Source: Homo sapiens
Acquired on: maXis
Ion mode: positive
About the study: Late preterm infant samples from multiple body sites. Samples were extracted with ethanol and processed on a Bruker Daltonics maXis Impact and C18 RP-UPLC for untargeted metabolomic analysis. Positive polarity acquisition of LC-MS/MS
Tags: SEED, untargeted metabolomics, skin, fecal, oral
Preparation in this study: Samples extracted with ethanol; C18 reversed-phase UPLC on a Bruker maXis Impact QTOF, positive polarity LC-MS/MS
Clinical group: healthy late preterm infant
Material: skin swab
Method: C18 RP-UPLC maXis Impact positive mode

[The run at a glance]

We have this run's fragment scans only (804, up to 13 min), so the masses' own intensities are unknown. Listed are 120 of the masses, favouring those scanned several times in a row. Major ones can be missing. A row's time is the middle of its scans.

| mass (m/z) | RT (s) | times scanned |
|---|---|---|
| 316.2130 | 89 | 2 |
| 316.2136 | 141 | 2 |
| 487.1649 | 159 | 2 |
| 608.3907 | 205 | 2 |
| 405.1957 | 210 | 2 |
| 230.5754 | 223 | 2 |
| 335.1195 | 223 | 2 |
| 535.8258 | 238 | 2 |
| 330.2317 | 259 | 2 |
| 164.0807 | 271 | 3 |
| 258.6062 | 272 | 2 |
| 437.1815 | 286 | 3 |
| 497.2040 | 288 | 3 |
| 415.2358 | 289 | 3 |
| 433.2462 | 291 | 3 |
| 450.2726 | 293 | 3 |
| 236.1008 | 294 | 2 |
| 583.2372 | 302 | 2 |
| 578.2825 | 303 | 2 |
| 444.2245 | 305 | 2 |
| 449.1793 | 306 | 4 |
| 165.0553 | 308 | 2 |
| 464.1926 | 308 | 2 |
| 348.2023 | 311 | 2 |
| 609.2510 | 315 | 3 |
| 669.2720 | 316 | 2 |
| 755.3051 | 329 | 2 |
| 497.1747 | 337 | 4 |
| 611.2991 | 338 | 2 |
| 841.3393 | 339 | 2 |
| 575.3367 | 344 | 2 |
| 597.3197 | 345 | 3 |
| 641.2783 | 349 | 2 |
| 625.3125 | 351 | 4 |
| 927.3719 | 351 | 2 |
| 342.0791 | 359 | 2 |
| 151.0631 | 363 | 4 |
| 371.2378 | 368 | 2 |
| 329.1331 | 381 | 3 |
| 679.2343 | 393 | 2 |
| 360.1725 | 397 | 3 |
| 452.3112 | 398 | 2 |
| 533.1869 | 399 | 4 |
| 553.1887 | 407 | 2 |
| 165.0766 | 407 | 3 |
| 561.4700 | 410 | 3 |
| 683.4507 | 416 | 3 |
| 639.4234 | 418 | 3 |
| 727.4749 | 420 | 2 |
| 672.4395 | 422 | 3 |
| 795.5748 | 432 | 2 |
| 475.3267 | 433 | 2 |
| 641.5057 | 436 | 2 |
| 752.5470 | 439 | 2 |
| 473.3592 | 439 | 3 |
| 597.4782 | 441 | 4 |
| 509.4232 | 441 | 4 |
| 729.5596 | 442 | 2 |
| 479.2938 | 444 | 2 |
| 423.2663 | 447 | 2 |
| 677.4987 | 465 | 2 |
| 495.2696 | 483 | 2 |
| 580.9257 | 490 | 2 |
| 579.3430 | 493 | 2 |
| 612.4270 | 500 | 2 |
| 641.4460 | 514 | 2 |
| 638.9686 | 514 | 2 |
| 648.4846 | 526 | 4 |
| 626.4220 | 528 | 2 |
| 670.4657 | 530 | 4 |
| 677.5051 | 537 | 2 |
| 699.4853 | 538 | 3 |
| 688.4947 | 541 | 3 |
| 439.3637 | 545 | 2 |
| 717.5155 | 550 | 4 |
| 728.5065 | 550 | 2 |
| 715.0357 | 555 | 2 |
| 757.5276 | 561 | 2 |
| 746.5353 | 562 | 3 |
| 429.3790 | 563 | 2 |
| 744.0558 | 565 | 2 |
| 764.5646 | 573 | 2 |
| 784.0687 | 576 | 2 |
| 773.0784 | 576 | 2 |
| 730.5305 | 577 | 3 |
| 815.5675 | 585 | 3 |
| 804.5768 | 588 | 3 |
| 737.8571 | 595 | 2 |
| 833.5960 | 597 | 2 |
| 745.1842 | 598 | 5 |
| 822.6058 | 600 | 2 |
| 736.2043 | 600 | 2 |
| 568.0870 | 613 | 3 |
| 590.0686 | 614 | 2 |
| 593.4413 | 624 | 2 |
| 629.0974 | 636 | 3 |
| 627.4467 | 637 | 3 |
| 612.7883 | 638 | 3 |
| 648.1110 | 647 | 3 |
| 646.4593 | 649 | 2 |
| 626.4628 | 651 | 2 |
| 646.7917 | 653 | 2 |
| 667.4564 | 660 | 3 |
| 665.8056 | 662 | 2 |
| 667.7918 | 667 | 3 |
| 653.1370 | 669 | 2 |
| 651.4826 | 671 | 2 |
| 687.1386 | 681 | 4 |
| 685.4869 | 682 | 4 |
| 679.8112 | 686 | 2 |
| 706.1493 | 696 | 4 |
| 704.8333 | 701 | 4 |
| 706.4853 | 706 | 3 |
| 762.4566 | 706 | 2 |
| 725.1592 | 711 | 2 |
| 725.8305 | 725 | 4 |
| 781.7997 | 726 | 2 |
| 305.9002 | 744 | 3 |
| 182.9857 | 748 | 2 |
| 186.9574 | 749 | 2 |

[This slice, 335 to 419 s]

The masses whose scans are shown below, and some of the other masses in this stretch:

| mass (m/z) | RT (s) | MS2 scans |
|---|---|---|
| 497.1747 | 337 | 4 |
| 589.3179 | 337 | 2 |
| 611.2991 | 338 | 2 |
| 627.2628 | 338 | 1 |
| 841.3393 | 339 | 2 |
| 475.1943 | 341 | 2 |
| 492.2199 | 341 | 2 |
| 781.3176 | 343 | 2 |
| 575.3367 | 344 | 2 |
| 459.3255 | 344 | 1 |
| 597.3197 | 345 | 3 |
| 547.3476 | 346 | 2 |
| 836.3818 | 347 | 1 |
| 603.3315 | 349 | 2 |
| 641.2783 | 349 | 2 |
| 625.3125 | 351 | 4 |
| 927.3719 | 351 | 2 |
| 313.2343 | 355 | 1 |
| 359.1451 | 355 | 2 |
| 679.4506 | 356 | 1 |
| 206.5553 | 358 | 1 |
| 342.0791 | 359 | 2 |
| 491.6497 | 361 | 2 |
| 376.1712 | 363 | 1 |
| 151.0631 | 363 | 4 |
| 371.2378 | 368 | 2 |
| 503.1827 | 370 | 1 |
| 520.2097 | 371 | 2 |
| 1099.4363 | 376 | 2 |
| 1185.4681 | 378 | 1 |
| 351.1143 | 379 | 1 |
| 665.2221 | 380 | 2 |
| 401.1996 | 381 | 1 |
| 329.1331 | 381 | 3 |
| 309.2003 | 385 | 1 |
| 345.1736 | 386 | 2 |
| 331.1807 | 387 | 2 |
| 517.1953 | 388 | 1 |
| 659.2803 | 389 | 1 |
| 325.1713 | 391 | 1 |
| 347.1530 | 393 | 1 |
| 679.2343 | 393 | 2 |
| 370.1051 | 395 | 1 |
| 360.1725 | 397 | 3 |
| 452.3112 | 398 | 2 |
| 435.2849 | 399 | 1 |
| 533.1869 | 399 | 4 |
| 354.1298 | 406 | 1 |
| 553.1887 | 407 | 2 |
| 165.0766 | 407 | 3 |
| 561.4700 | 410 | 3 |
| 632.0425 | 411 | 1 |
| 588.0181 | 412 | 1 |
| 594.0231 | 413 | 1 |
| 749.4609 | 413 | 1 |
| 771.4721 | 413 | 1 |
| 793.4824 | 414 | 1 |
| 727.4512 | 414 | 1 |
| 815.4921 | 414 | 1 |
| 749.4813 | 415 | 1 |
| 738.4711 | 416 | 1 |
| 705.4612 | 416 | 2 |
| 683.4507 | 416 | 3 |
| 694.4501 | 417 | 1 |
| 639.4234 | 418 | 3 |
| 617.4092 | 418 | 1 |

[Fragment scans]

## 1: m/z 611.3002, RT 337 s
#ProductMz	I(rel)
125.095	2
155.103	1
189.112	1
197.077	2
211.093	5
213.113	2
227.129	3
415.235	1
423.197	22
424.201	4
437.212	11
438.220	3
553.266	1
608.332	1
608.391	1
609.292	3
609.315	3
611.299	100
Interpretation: Tentative composition C29H48NaO12+.
Peak formulas, by exact mass: 155.103: C7H16NaO2+; 189.112: C9H17O4+; 197.077: C8H14NaO4+; 211.093: C9H16NaO4+; 227.129: C12H19O4+; 423.197: C20H32NaO8+; 437.212: C21H34NaO8+; 611.299: C29H48NaO12+ precursor

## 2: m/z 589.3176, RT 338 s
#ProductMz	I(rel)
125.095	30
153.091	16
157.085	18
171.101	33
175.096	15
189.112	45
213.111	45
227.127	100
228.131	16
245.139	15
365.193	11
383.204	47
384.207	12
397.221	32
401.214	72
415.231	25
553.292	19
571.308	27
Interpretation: Tentative composition C29H49O12+.
Peak formulas, by exact mass: 125.095: C8H13O+; 153.091: C9H13O2+; 157.085: C8H13O3+; 171.101: C9H15O3+; 175.096: C8H15O4+; 189.112: C9H17O4+; 213.111: C11H17O4+; 227.127: C12H19O4+; 245.139: C12H21O5+; 365.193: C20H29O6+; 383.204: C20H31O7+; 397.221: C21H33O7+; 401.214: C20H33O8+; 415.231: C21H35O8+; 571.308: C29H47O11+

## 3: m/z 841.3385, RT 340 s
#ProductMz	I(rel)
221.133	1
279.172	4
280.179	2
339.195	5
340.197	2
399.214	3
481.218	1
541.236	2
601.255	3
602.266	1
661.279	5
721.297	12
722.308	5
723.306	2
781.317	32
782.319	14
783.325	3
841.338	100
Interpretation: Mass differences fit C2H4O2 to 781.317, C6H12O6 to 661.279.

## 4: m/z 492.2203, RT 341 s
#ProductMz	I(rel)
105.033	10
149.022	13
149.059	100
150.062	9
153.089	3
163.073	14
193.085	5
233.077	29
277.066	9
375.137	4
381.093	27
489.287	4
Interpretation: Ion C25H34NO9+, likely [M+NH4]+ of C25H30O9; structure open. Class: Benzene and substituted derivatives. This ion alone may not settle the call.
Peak formulas, by exact mass: 105.033: C7H5O+; 149.022: C8H5O3+; 149.059: C9H9O2+; 193.085: C11H13O3+

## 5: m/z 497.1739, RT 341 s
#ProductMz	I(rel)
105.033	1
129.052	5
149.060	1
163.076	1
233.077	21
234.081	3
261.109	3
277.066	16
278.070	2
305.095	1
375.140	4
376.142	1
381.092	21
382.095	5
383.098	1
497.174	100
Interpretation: Comes out with scan 4, and together they fit one molecule, C25H30O9, as [M+NH4]+ there and [M+Na]+ here. That would make the ion C25H30NaO9+.
Peak formulas, by exact mass: 129.052: C4H10NaO3+; 149.060: C9H9O2+; 233.077: C11H14NaO4+; 261.109: C13H18NaO4+; 277.066: C12H14NaO6+; 375.140: C18H24NaO7+; 381.092: C19H18NaO7+; 497.174: C25H30NaO9+ precursor

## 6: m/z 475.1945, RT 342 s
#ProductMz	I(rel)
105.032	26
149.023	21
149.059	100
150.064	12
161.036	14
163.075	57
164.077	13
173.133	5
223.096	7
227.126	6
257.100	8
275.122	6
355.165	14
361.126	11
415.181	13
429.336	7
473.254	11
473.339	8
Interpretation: Comes out with scan 4, and together they fit one molecule, C25H30O9, as [M+NH4]+ there and [M+H]+ here. The ion is then C25H31O9+.
Peak formulas, by exact mass: 105.032: C7H5O+; 149.023: C8H5O3+; 149.059: C9H9O2+; 163.075: C10H11O2+; 173.133: C13H17+; 223.096: C12H15O4+; 227.126: C12H19O4+; 257.100: C12H17O6+; 361.126: C19H21O7+

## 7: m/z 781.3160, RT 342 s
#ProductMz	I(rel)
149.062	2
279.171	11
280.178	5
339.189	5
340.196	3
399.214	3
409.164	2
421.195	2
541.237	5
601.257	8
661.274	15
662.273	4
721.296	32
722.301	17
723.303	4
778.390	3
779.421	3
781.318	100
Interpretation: Ion C36H54NaO17+, likely [M+Na]+ of C36H54O17; structure open.

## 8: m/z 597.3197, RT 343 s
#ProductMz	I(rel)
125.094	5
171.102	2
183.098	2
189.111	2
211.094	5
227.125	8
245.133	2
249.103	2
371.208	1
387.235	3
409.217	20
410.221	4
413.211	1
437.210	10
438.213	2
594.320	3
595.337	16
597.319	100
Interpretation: Tentative composition C29H50NaO11+.
Peak formulas, by exact mass: 125.094: C6H14NaO+; 171.102: C9H15O3+; 183.098: C8H16NaO3+; 189.111: C9H17O4+; 211.094: C9H16NaO4+; 227.125: C10H20NaO4+; 409.217: C20H34NaO7+; 413.211: C19H34NaO8+; 437.210: C21H34NaO8+; 597.319: C29H50NaO11+ precursor

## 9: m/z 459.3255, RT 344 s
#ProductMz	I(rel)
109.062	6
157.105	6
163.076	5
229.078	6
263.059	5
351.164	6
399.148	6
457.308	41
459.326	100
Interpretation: Ranked ion formulas (unconfirmed): C24H47N2O4S+ 0.14.

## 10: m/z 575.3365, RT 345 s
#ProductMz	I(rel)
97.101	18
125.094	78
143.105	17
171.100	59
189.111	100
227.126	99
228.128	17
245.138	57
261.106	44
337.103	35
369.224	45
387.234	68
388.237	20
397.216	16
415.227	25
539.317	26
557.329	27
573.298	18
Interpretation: Tentative composition C29H51O11+.
Peak formulas, by exact mass: 97.101: C7H13+; 171.100: C9H15O3+; 189.111: C9H17O4+; 227.126: C12H19O4+; 245.138: C12H21O5+; 369.224: C20H33O6+; 387.234: C20H35O7+; 539.317: C29H47O9+; 557.329: C29H49O10+

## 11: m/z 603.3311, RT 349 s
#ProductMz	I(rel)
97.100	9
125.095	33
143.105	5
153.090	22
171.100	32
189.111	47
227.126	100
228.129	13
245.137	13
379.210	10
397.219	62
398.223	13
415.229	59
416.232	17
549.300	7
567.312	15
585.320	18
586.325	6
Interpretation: Tentative composition C30H51O12+. This ion alone may not settle the call.
Peak formulas, by exact mass: 97.100: C7H13+; 125.095: C8H13O+; 153.090: C9H13O2+; 171.100: C9H15O3+; 189.111: C9H17O4+; 227.126: C12H19O4+; 245.137: C12H21O5+; 379.210: C21H31O6+; 397.219: C21H33O7+; 415.229: C21H35O8+; 567.312: C30H47O10+

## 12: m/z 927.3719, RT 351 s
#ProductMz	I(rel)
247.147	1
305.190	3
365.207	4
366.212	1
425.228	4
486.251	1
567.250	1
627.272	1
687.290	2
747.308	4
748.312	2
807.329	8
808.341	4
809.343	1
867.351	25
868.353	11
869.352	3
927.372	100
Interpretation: Mass differences fit C2H4O2 to 867.351, C6H12O6 to 747.308.

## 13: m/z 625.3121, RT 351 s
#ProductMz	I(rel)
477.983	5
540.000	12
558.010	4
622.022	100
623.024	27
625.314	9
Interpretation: Tentative composition C30H50NaO12+. This scan alone may not settle the call. Some main peaks are unassigned, so the spectrum may be mixed.

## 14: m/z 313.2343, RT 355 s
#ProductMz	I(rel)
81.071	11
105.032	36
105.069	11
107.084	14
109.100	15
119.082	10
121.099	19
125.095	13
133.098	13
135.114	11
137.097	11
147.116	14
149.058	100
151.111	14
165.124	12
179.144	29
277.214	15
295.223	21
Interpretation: Ion C18H33O4+, likely [M+H]+ of C18H32O4; structure open.

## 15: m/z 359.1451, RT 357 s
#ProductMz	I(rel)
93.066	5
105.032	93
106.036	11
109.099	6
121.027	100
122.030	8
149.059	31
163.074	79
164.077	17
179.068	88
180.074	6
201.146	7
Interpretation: Ion C20H23O6+, likely [M+H]+ of C20H22O6; structure open. Class: Benzene and substituted derivatives. This scan alone may not settle the call.
Peak formulas, by exact mass: 105.032: C7H5O+; 121.027: C7H5O2+; 149.059: C9H9O2+; 163.074: C10H11O2+

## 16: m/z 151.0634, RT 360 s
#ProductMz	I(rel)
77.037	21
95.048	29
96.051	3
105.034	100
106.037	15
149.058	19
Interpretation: Ion C6H7N4O+, likely [M+H]+ of C6H6N4O; structure open. This scan alone may not settle the call.

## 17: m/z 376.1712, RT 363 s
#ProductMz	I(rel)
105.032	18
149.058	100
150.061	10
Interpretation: The ion is C20H26NO6+. This scan alone may not settle the call. Some main peaks are unassigned, so the spectrum may be mixed.

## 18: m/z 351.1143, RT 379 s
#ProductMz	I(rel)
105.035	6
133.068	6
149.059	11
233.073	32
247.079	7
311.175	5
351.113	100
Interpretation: Ranked ion formulas (unconfirmed): C15H19N4O4S+ 0.10.

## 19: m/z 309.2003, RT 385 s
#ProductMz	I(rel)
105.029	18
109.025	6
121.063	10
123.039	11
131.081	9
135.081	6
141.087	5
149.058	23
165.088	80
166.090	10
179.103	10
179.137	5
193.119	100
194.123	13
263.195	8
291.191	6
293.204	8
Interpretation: Ranked ion formulas (unconfirmed): C13H29N2O6+ 0.17.

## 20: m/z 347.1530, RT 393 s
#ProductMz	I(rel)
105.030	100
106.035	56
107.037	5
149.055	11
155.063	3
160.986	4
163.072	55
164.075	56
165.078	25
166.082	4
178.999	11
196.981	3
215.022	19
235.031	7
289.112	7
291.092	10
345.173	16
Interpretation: Tentative composition C19H23O6+. This spectrum alone may not be enough to confirm it. Some main peaks are unassigned, so the spectrum may be mixed.

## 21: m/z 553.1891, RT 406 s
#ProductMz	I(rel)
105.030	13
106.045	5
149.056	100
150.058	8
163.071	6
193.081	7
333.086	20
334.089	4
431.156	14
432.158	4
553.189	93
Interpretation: Ranked ion formulas (unconfirmed): C25H34ClN4O6S+ 0.10.

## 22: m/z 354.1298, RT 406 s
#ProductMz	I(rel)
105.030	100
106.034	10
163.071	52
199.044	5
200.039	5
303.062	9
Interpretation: Tentative composition C18H21NNaO5+. This ion alone may not settle the call.
Peak formulas, by exact mass: 105.030: C5H6NaO+

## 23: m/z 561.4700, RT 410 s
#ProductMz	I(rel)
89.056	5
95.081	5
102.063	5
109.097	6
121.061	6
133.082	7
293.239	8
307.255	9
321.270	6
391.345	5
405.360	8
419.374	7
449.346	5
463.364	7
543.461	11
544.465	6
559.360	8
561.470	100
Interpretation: Mass differences fit H2O to 543.461.

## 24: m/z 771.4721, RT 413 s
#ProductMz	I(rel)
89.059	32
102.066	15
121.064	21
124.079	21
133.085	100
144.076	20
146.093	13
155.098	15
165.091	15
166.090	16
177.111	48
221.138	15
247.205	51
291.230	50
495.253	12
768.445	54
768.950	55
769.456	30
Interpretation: Low-mass fragments fit 89.059 C4H9O2+.

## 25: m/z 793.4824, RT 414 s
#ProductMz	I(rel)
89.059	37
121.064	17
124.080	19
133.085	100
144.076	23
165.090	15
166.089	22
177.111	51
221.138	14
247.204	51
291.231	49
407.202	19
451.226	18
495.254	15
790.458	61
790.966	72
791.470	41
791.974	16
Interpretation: Low-mass fragments fit 89.059 C4H9O2+.

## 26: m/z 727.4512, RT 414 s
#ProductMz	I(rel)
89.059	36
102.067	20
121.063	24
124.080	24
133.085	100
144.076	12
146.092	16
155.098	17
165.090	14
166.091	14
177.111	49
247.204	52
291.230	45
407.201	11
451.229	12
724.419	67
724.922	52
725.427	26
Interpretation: Low-mass fragments fit 89.059 C4H9O2+.

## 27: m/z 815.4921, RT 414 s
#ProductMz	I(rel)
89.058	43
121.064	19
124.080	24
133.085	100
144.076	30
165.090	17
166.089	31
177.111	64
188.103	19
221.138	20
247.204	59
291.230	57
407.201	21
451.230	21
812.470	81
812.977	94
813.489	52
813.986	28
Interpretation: Low-mass fragments fit 89.058 C4H9O2+.

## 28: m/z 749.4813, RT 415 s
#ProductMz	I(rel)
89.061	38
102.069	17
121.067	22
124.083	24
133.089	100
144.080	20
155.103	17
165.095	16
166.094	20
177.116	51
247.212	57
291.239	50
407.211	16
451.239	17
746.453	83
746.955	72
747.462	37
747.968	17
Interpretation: Low-mass fragments fit 89.061 C4H9O2+.

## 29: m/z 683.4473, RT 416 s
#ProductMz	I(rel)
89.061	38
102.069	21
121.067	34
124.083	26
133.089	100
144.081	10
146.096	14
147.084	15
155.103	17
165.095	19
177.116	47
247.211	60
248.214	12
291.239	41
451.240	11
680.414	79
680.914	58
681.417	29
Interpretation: Low-mass fragments fit 89.061 C4H9O2+.

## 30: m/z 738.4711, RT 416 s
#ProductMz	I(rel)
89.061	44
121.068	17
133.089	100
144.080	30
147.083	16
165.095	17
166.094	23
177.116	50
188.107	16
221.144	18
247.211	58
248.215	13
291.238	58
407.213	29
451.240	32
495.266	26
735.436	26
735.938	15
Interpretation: Low-mass fragments fit 89.061 C4H9O2+.

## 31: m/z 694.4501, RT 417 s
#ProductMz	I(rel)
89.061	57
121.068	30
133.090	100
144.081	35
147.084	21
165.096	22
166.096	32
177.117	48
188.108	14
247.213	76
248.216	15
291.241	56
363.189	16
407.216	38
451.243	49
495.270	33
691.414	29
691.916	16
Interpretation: Low-mass fragments fit 89.061 C4H9O2+.

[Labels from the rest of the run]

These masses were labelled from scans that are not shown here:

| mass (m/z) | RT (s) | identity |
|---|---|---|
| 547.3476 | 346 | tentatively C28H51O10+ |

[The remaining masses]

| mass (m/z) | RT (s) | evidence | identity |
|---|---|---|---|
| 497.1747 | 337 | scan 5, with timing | probably [M+Na]+ of the molecule that gives 475.1943 (C25H30O9) |
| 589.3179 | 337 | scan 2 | tentatively C29H49O12+ |
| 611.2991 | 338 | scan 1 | tentatively C29H48NaO12+ |
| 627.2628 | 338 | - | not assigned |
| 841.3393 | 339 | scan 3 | not assigned |
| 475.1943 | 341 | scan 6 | probably C25H30O9 [M+H]+ |
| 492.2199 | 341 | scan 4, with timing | probably [M+NH4]+ of the molecule that gives 475.1943 (C25H30O9) |
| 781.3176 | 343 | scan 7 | probably C36H54O17 [M+Na]+ |
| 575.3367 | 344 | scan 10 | tentatively C29H51O11+ |
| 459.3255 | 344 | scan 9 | not assigned |
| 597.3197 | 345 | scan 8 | tentatively C29H50NaO11+ |
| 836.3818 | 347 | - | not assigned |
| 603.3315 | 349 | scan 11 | tentatively C30H51O12+ |
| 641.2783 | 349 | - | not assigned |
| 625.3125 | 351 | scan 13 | tentatively C30H50NaO12+ (the spectrum may be mixed) |
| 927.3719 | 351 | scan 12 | not assigned |
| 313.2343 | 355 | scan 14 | probably C18H32O4 [M+H]+ |
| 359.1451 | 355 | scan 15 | probably C20H22O6 [M+H]+ |
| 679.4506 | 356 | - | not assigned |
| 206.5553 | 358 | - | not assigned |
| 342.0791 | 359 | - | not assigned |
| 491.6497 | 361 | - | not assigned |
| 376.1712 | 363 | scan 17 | probably C20H26NO6+ (the spectrum may be mixed) |
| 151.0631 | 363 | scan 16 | probably C6H6N4O [M+H]+ |
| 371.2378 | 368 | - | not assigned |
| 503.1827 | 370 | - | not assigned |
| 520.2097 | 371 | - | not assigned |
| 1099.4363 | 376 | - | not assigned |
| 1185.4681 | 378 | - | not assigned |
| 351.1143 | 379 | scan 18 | not assigned |
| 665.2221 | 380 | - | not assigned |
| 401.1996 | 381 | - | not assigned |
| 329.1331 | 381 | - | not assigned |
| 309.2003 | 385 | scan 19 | not assigned |
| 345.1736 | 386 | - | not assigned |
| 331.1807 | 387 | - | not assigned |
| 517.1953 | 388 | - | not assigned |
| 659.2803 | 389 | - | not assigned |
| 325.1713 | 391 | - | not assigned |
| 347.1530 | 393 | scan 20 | tentatively C19H23O6+ (the spectrum may be mixed) |
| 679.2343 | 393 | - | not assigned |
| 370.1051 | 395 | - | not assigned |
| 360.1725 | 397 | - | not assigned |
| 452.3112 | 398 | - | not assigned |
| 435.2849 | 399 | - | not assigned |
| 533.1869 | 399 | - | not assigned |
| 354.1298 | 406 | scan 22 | tentatively C18H21NNaO5+ |
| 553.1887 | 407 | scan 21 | not assigned |
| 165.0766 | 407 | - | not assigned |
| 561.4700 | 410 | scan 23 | not assigned |
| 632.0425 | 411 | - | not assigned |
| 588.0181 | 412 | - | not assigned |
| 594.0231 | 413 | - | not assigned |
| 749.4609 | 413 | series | likely a PEG-type polymer or detergent, one of a series 44.026 Da apart in neutral mass |
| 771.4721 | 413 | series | likely a PEG-type polymer or detergent, one of a series 44.026 Da apart in neutral mass |
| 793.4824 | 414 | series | likely a PEG-type polymer or detergent, one of a series 44.026 Da apart in neutral mass |
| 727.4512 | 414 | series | likely a PEG-type polymer or detergent, one of a series 44.026 Da apart in neutral mass |
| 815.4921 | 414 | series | likely a PEG-type polymer or detergent, one of a series 44.026 Da apart in neutral mass |
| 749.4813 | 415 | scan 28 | not assigned |
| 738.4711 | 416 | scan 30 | not assigned |
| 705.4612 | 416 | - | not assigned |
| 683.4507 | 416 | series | likely a PEG-type polymer or detergent, one of a series 44.026 Da apart in neutral mass |
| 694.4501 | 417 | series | likely a PEG-type polymer or detergent, one of a series 44.026 Da apart in neutral mass |
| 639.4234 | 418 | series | likely a PEG-type polymer or detergent, one of a series 44.026 Da apart in neutral mass |
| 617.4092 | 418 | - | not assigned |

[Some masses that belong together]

- At 341 s, 3 masses probably come from one molecule, C25H30O9: 475.1943 [M+H]+, 497.1747 [M+Na]+ and 492.2199 [M+NH4]+.